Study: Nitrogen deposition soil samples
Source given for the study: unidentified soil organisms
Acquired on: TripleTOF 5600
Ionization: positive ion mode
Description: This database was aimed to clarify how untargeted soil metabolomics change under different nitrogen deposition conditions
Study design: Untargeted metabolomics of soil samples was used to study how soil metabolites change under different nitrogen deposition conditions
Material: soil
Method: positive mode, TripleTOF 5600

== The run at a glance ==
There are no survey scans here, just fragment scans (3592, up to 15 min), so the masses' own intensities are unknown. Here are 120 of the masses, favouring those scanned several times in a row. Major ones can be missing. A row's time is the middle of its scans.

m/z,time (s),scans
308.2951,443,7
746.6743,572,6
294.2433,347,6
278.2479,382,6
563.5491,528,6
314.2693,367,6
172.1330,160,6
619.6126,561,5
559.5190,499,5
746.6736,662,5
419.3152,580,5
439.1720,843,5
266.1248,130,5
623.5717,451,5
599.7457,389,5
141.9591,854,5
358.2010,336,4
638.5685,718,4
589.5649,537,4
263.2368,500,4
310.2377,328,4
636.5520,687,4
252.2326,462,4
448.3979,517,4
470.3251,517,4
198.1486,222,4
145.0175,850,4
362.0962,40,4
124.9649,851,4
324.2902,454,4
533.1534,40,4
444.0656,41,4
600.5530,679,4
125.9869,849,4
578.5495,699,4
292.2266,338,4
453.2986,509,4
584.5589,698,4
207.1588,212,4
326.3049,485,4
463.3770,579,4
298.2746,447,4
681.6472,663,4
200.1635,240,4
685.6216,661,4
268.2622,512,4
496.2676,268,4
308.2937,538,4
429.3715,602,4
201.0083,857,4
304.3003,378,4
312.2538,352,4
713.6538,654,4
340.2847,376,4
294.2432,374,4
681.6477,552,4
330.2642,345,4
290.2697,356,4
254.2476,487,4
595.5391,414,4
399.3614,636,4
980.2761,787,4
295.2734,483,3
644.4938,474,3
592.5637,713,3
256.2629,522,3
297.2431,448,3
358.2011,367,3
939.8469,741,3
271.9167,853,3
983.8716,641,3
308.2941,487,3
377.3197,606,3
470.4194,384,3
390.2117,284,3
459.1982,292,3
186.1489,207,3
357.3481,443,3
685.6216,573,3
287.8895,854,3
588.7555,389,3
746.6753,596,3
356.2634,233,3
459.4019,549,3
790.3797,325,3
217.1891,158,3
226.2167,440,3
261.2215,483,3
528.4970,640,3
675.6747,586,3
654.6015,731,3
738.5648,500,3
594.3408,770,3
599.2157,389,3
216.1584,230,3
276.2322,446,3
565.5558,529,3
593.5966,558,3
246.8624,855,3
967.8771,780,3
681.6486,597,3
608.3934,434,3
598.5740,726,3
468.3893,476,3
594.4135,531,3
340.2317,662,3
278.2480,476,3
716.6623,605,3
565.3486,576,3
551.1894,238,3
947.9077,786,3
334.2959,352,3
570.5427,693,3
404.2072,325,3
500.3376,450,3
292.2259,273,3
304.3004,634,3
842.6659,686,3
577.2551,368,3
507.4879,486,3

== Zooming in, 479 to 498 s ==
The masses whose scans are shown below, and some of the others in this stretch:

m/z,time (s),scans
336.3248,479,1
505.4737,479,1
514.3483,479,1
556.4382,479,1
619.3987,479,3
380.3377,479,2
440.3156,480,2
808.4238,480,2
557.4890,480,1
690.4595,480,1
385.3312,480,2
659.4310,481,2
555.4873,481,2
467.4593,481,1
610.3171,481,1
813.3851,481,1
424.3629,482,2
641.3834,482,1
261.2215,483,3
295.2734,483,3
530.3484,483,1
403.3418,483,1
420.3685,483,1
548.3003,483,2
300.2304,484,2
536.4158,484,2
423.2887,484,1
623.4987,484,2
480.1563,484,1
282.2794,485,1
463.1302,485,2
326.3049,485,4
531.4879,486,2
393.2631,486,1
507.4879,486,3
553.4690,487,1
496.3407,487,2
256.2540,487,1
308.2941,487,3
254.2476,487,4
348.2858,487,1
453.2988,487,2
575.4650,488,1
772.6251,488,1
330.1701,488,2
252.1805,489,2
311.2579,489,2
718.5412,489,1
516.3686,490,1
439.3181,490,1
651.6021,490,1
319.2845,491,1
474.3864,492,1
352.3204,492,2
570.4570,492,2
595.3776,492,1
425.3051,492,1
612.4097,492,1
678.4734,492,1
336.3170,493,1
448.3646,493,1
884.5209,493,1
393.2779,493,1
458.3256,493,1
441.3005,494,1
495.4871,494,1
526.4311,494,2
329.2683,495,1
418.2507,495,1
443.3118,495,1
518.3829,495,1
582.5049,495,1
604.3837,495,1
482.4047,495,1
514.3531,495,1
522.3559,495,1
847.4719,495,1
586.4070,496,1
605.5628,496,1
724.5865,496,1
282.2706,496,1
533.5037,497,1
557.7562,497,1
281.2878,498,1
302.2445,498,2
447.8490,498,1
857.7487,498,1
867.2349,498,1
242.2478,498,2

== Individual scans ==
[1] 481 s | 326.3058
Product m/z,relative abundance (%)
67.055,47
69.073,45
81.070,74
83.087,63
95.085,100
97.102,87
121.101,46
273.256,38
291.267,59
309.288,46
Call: Ion formula C20H40NO2+; adduct and structure open.
Peaks:
291.267 = C20H35O+
273.256 = C20H33+
121.101 = C9H13+
97.102 = C7H13+
95.085 = C7H11+
81.070 = C6H9+
67.055 = C5H7+

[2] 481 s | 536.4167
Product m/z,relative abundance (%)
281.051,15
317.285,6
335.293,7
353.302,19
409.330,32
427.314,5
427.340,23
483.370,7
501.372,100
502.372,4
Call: Ion C28H58NO8+, likely [M+NH4]+ of C28H54O8; structure open.

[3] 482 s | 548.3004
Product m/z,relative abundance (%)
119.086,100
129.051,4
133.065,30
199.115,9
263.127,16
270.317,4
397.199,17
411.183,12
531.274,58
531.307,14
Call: Ion C33H42NO6+, likely [M+NH4]+ of C33H38O6; structure open.
Peaks:
531.274 = C33H39O6+
411.183 = C24H27O6+
397.199 = C24H29O5+
263.127 = C15H19O4+
133.065 = C9H9O+
119.086 = C9H11+

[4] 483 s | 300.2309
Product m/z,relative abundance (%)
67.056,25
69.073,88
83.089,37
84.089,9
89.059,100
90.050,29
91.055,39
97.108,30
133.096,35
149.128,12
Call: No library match. No confident formula. By mass alone: 91.055 C7H7+, 89.059 C4H9O2+.

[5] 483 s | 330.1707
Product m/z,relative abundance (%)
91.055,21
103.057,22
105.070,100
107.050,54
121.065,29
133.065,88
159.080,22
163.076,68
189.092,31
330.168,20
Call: [M+NH4]+ of C19H20O4; a weak lead is c1cc(OCC2CO2)ccc1Cc1ccc(OCC2CO2)cc1 or something close to it. Likely class: Benzene and substituted derivatives.
Structure candidates for C19H20O4 [M+NH4]+, most likely first:
c1cc(OCC2CO2)ccc1Cc1ccc(OCC2CO2)cc1: 0.30
c1ccc(OCC2CO2)c(Cc2ccccc2OCC2CO2)c1: 0.12
c1ccc(OCC2CO2)c(Cc2ccc(OCC3CO3)cc2)c1: 0.07
not listed: 0.51
Peaks:
330.168 = precursor
189.092 = C12H13O2+
163.076 = C10H11O2+
159.080 = C11H11O+
133.065 = C9H9O+
121.065 = C8H9O+
107.050 = C7H7O+
105.070 = C8H9+
91.055 = C7H7+

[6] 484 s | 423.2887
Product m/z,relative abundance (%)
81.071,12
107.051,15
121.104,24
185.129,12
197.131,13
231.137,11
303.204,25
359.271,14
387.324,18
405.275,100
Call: Ion formula probably C28H39O3+.

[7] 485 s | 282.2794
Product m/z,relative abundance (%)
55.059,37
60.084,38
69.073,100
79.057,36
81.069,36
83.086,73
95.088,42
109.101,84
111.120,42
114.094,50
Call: Ion formula C18H36NO+; adduct and structure open. May be an in-source fragment. Much of the strong signal is not assigned to this ion.

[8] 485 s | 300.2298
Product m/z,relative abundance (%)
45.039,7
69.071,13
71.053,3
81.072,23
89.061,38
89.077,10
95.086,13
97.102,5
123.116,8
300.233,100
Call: Ion formula C18H31NNaO+; adduct and structure open. Another ion of the same compound would help confirm this.

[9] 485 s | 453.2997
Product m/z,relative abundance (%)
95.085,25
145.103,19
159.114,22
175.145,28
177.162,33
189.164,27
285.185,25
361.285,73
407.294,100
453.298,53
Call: Ion formula probably C29H41O4+.

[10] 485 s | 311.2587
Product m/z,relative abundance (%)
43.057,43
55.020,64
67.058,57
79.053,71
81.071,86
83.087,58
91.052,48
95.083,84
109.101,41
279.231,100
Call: Probably FA 18:2;O methyl ester, C19H34O3, as [M+H]+.
Peaks:
279.231 = C18H31O2+
109.101 = C8H13+
83.087 = C6H11+
81.071 = C6H9+
79.053 = C6H7+

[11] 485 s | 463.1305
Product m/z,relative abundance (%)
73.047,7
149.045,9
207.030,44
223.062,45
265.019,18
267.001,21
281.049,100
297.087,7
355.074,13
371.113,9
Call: Reads as siloxane background ion.

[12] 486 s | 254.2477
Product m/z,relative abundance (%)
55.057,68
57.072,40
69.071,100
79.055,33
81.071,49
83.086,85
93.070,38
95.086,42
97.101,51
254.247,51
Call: A weak lead: FA 16:1 amide, C16H31NO, [M+H]+.
Peaks:
254.247 = precursor
97.101 = C7H13+
95.086 = C7H11+
93.070 = C7H9+
83.086 = C6H11+
81.071 = C6H9+
79.055 = C6H7+
69.071 = C5H9+

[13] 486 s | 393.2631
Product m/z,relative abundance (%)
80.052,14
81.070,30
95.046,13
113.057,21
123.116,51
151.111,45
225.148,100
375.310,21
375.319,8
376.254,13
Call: Ion formula C23H37O5+; adduct and structure open.
Structure candidates, most likely first:
O=C(OCC(O)COC(=O)C1CCC2CCCC2C1)C1CCC2CCCC2C1 as [M+H]+: 0.12
O=C(OCC(O)COC(=O)C1CC2CCCCC2C1)C1CC2CCCCC2C1 as [M+H]+: 0.11
ornoprostil, CCCCC(C)CC(O)C=CC1C(O)CC(=O)C1CC(=O)CCCCC(=O)OC as [M+H-H2O]+: 0.03
not listed: 0.74
Peaks:
225.148 = C13H21O3+
151.111 = C10H15O+
123.116 = C9H15+
81.070 = C6H9+

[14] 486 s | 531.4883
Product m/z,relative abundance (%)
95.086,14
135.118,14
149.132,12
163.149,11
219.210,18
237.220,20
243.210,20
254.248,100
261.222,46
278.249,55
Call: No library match. Formula candidates: C34H63N2O2+, score 0.49. By mass alone: 163.149 C12H19+, 135.118 C10H15+, 95.086 C7H11+.

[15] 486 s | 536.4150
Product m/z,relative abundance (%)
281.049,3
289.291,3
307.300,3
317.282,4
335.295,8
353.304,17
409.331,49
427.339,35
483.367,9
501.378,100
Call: Ion C28H58NO8+, likely [M+NH4]+ of C28H54O8; structure open.
Structure candidates for C28H54O8 [M+NH4]+, most likely first:
O=C(CCCCCCCCCCCCCCCCCCCCC(=O)OCC(O)CO)OCC(O)CO (in silico): 0.15
O=C(CCCCCCCCCCCCCCCCCCCCC(=O)OC(CO)CO)OC(CO)CO (in silico): 0.05
CC(C)CCCCCCCCCCCCCCCC(CC(=O)OCC(O)CO)C(=O)OCC(O)CO: 0.05
not listed: 0.75
Peaks:
501.378 = C28H53O7+
483.367 = C28H51O6+
427.339 = C25H47O5+
409.331 = C25H45O4+

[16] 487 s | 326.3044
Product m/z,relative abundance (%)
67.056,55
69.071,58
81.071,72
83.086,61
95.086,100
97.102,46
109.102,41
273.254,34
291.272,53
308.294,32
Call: Ion formula C20H40NO2+; adduct and structure open.
Peaks:
308.294 = C20H38NO+
109.102 = C8H13+
97.102 = C7H13+
95.086 = C7H11+
83.086 = C6H11+
81.071 = C6H9+
69.071 = C5H9+

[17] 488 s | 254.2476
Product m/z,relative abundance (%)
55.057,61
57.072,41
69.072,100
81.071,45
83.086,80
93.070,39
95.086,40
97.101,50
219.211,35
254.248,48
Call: Ion formula C16H32NO+; adduct and structure open.
Peaks:
254.248 = precursor
219.211 = C16H27+
97.101 = C7H13+
95.086 = C7H11+
93.070 = C7H9+
83.086 = C6H11+
81.071 = C6H9+

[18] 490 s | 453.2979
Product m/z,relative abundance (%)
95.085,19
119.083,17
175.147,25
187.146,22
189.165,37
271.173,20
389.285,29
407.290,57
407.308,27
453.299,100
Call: Ion formula probably C29H41O4+. This scan alone may not settle the call.

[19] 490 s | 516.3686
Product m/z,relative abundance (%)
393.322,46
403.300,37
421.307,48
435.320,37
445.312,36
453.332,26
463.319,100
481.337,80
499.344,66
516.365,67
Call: Ion formula probably C31H50NO5+.
Peaks:
516.365 = precursor
499.344 = C31H47O5+
463.319 = C31H43O3+
445.312 = C31H41O2+
421.307 = C29H41O2+
403.300 = C29H39O+

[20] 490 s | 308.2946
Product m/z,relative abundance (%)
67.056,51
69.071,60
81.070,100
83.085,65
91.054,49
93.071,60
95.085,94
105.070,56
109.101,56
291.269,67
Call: Ion formula C20H38NO+; adduct and structure open.
Peaks:
291.269 = C20H35O+
109.101 = C8H13+
105.070 = C8H9+
95.085 = C7H11+
91.054 = C7H7+
83.085 = C6H11+
81.070 = C6H9+
69.071 = C5H9+
67.056 = C5H7+

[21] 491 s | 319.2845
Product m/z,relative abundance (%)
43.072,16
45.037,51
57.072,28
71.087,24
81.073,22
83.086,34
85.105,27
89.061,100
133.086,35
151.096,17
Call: Likely Triethylene Glycol Monododecyl Ether, CCCCCCCCCCCCOCCOCCOCCO or a close isomer (C18H38O4, [M+H]+). Likely class: Organooxygen compounds.
Peaks:
151.096 = C6H15O4+
83.086 = C6H11+

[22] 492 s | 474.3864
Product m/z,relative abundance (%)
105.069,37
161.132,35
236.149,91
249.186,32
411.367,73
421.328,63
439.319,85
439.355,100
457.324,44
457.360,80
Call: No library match. No confident formula. Neutral losses: NH3 to 457.360.

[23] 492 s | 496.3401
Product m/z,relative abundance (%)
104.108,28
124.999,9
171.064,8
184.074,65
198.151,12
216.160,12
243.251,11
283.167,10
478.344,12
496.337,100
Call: lysophosphatidylcholine; LPC 16:0; C24H50NO7P; [M+H]+.
Peaks:
496.337 = precursor
283.167 = C12H28O5P+
216.160 = C11H22NO3+
171.064 = C8H11O4+
124.999 = C2H6O4P+
104.108 = C5H14NO+

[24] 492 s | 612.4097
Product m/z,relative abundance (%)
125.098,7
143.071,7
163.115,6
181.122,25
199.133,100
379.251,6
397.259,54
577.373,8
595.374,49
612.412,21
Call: Ion C33H58NO9+, likely [M+NH4]+ of C33H54O9; structure open. Likely class: Macrolides and analogues.
Structure candidates for C33H54O9 [M+NH4]+, most likely first:
CCC1CC2CCC(O2)C(C)C(=O)OC(CC)CC2CCC(O2)C(C)C(=O)OC(CC)CC2CCC(O2)C(C)C(=O)O1 (in silico): 0.15
not listed: 0.85
Peaks:
577.373 = C33H53O8+
397.259 = C22H37O6+
379.251 = C22H35O5+
199.133 = C11H19O3+
181.122 = C11H17O2+
143.071 = C7H11O3+

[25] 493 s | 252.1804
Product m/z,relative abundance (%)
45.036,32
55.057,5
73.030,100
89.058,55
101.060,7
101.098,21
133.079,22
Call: Ion formula probably C11H26NO5+. Another ion of the same compound would help confirm this. Much of the strong signal is not assigned to this ion.

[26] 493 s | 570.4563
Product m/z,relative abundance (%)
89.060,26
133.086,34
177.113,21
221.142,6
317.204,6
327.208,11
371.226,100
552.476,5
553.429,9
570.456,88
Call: Ion C29H64NO9+, likely [M+NH4]+ of C29H60O9; structure open.
Structure candidates for C29H60O9 [M+NH4]+, most likely first:
CCCCCCCCCCCC(C)OCCOCCOCCOCCOCCOCCOCCOCCO: 0.23
CCCCCCCCCCCCCOCCOCCOCCOCCOCCOCCOCCOCCO: 0.06
CCCCCCC(CCCCCC)OCCOCCOCCOCCOCCOCCOCCOCCO (in silico): 0.03
not listed: 0.68
Peaks:
570.456 = precursor
553.429 = C29H61O9+
371.226 = C16H35O9+
177.113 = C8H17O4+
133.086 = C6H13O3+
89.060 = C4H9O2+

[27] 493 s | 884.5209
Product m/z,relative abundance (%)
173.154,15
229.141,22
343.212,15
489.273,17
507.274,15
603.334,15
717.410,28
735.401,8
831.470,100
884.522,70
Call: Ion formula C42H78NO18+; adduct and structure open. Likely class: Peptidomimetics.
Peaks:
884.522 = precursor
831.470 = C42H71O16+
735.401 = C32H63O18+
603.334 = C30H51O12+
489.273 = C24H41O10+
343.212 = C18H31O6+
173.154 = C10H21O2+

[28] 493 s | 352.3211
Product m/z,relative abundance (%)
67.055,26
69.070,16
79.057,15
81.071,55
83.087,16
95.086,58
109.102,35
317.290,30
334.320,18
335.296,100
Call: A weak lead: FA 22:3, C22H38O2, [M+NH4]+.
Peaks:
335.296 = C22H39O2+
109.102 = C8H13+
95.086 = C7H11+
83.087 = C6H11+
81.071 = C6H9+
69.070 = C5H9+
67.055 = C5H7+

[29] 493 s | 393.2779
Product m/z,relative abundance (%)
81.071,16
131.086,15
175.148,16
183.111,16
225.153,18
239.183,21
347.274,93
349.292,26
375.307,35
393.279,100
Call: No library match. No confident formula. Neutral losses: CH2O2 to 347.274. By mass alone: 131.086 C10H11+, 81.071 C6H9+.

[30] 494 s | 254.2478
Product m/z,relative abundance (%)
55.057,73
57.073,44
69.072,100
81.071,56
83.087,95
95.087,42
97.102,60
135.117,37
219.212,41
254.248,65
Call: Ion formula C16H32NO+; adduct and structure open.
Peaks:
254.248 = precursor
219.212 = C16H27+
135.117 = C10H15+
97.102 = C7H13+
95.087 = C7H11+
83.087 = C6H11+
81.071 = C6H9+

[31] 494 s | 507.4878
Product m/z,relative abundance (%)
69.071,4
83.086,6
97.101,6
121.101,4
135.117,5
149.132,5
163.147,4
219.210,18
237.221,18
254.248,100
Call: Appears at about the same time as scan 12, and together they fit one molecule, C16H31NO, as [M+H]+ there and [2M+H]+ here. So this ion is probably C32H63N2O2+.
Peaks:
254.248 = C16H32NO+
237.221 = C16H29O+
219.210 = C16H27+
149.132 = C11H17+
135.117 = C10H15+
97.101 = C7H13+
83.086 = C6H11+

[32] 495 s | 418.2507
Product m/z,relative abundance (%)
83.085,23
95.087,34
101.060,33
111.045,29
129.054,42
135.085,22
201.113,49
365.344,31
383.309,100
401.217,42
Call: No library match. No confident formula. By mass alone: 111.045 C6H7O2+, 83.085 C6H11+.

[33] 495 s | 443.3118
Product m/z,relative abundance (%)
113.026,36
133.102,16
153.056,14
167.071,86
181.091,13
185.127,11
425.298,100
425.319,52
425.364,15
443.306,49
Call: Ion formula probably C28H43O4+. This scan alone may not settle the call.

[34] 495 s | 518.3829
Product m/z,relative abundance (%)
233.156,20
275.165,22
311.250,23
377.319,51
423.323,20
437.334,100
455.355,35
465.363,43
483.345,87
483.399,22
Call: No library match. No confident formula. Neutral losses: H2O + NH3 to 483.345.

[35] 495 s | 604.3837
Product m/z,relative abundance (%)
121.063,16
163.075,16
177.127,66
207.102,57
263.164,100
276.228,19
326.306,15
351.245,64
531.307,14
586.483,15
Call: Likely Cc1cc(CCC(=O)OCCOCCOCCOC(=O)CCc2cc(C)c(O)c(C(C)(C)C)c2)cc(C(C)(C)C)c1O (C34H50O8, [M+NH4]+). Likely class: Benzene and substituted derivatives.
Structure candidates for C34H50O8 [M+NH4]+, most likely first:
Cc1cc(CCC(=O)OCCOCCOCCOC(=O)CCc2cc(C)c(O)c(C(C)(C)C)c2)cc(C(C)(C)C)c1O: 0.76
not listed: 0.24
Peaks:
326.306 = C20H40NO2+
263.164 = C16H23O3+
207.102 = C12H15O3+
177.127 = C12H17O+
163.075 = C10H11O2+
121.063 = C8H9O+

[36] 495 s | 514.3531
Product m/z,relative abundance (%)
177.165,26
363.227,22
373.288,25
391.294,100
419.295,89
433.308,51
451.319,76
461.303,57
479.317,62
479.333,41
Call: Ion formula probably C24H53NO8P+. Another ion of the same compound would help confirm this.
Peaks:
479.317 = C24H48O7P+
461.303 = C24H46O6P+
451.319 = C23H48O6P+
433.308 = C23H46O5P+
419.295 = C22H44O5P+
391.294 = C21H44O4P+
373.288 = C21H42O3P+
177.165 = C13H21+

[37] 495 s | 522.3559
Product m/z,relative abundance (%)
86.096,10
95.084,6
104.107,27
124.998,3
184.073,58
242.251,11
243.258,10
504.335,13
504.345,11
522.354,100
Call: lysophosphatidylcholine; LPC 18:1; C26H52NO7P; [M+H]+.
Peaks:
522.354 = precursor
504.345 = C26H51NO6P+
184.073 = C5H15NO4P+
124.998 = C2H6O4P+
104.107 = C5H14NO+
95.084 = C7H11+
86.096 = C5H12N+

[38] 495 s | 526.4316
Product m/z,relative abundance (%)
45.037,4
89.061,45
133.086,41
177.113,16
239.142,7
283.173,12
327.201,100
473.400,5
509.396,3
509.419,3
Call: Ion C27H60NO8+, likely [M+NH4]+ of C27H56O8; structure open. Likely class: Organooxygen compounds.
Peaks:
327.201 = C14H31O8+
283.173 = C12H27O7+

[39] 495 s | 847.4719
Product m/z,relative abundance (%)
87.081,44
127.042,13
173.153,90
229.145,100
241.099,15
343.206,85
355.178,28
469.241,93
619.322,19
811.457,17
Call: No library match. No confident formula. Neutral losses: 2 H2O to 811.457.

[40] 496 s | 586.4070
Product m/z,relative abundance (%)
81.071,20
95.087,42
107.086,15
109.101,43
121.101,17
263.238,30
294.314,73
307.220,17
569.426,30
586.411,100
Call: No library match. No confident formula. By mass alone: 121.101 C9H13+, 109.101 C8H13+, 107.086 C8H11+, 95.087 C7H11+, 81.071 C6H9+.

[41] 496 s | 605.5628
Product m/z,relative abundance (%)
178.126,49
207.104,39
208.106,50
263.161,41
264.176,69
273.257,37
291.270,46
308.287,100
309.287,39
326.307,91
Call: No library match. No confident formula.

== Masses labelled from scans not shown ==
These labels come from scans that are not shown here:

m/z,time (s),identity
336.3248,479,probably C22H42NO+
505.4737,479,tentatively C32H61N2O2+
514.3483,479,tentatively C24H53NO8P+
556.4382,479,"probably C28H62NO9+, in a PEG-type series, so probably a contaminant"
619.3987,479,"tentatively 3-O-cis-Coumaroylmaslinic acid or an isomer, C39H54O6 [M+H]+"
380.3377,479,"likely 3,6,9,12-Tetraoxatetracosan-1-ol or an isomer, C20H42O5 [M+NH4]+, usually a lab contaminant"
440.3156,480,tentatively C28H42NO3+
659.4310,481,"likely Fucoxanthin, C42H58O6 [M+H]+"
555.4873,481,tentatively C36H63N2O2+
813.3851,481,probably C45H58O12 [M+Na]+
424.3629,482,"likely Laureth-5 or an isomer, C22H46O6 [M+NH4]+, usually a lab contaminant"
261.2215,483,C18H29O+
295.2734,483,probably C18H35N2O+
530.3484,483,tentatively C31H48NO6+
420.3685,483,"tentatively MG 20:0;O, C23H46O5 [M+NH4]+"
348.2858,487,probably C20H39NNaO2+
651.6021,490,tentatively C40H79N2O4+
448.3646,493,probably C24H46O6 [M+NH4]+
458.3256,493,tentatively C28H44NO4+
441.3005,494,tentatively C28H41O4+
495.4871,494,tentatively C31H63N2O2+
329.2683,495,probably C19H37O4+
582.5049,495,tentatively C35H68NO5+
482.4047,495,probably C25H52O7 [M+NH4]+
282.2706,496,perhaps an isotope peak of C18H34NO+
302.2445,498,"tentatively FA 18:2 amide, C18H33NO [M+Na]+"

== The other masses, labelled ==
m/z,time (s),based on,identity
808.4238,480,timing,probably [M+NH4]+ of the molecule that gives 813.3851 (C45H58O12)
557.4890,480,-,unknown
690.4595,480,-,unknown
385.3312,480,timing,probably [M+H-H2O]+ of the molecule that gives 420.3685 (tentatively MG 20:0;O)
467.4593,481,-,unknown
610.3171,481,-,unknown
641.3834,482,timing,probably [M+Na]+ of the molecule that gives 619.3987 (tentatively 3-O-cis-Coumaroylmaslinic acid or an isomer)
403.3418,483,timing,probably [M+H]+ of the molecule that gives 420.3685 (tentatively MG 20:0;O)
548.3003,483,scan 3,probably C33H38O6 [M+NH4]+
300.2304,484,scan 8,probably C18H31NNaO+
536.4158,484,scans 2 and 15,probably C28H54O8 [M+NH4]+
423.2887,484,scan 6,tentatively C28H39O3+
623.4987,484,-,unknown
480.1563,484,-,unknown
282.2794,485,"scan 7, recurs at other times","probably C18H36NO+ (the spectrum may be mixed) (perhaps background, or a peak's tail)"
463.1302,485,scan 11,probably a siloxane background ion
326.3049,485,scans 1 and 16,C20H40NO2+
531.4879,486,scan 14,unknown
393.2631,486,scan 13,C23H37O5+
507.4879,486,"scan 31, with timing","probably [2M+H]+ of the molecule that gives 254.2476 (tentatively FA 16:1 amide), usually a lab contaminant"
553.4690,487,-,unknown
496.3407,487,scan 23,"LPC 16:0, C24H50NO7P [M+H]+"
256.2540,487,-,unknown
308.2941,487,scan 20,C20H38NO+
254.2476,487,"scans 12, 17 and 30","tentatively FA 16:1 amide, C16H31NO [M+H]+, usually a lab contaminant"
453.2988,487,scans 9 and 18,tentatively C29H41O4+
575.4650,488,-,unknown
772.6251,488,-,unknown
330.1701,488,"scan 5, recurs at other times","tentatively c1cc(OCC2CO2)ccc1Cc1ccc(OCC2CO2)cc1 or an isomer, C19H20O4 [M+NH4]+, usually a lab contaminant (perhaps background, or a peak's tail)"
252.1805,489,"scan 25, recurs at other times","tentatively C11H26NO5+ (the spectrum may be mixed) (perhaps background, or a peak's tail)"
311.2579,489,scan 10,"likely FA 18:2;O methyl ester, C19H34O3 [M+H]+"
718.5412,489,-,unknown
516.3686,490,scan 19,tentatively C31H50NO5+
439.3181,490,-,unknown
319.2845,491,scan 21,"likely Triethylene Glycol Monododecyl Ether or an isomer, C18H38O4 [M+H]+, usually a lab contaminant"
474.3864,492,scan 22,unknown
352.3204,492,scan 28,"tentatively FA 22:3, C22H38O2 [M+NH4]+"
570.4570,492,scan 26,probably C29H60O9 [M+NH4]+
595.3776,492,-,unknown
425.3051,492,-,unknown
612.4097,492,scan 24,probably C33H54O9 [M+NH4]+
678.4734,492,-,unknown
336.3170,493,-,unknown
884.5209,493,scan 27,C42H78NO18+
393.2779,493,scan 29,unknown
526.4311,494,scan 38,probably C27H56O8 [M+NH4]+
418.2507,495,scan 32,unknown
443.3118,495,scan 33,tentatively C28H43O4+
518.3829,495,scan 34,unknown
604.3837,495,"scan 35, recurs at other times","likely Cc1cc(CCC(=O)OCCOCCOCCOC(=O)CCc2cc(C)c(O)c(C(C)(C)C)c2)cc(C(C)(C)C)c1O, C34H50O8 [M+NH4]+, usually a lab contaminant (perhaps background, or a peak's tail)"
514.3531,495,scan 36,tentatively C24H53NO8P+
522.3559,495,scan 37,"LPC 18:1, C26H52NO7P [M+H]+"
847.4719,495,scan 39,unknown
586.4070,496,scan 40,unknown
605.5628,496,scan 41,unknown
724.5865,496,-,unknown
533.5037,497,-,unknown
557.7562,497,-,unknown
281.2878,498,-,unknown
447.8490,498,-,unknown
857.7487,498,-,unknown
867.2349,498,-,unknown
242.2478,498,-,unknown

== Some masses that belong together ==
- At 479 s, 2 masses probably come from one molecule, tentatively 3-O-cis-Coumaroylmaslinic acid or an isomer (C39H54O6): 619.3987 [M+H]+ and 641.3834 [M+Na]+.
- At 481 s, 2 masses probably come from one molecule, C45H58O12: 813.3851 [M+Na]+ and 808.4238 [M+NH4]+.
- At 483 s, 3 masses probably come from one molecule, tentatively MG 20:0;O (C23H46O5): 420.3685 [M+NH4]+, 403.3418 [M+H]+ and 385.3312 [M+H-H2O]+.
- At 487 s, 2 masses probably come from one molecule, tentatively FA 16:1 amide (C16H31NO), usually a lab contaminant: 254.2476 [M+H]+ and 507.4879 [2M+H]+.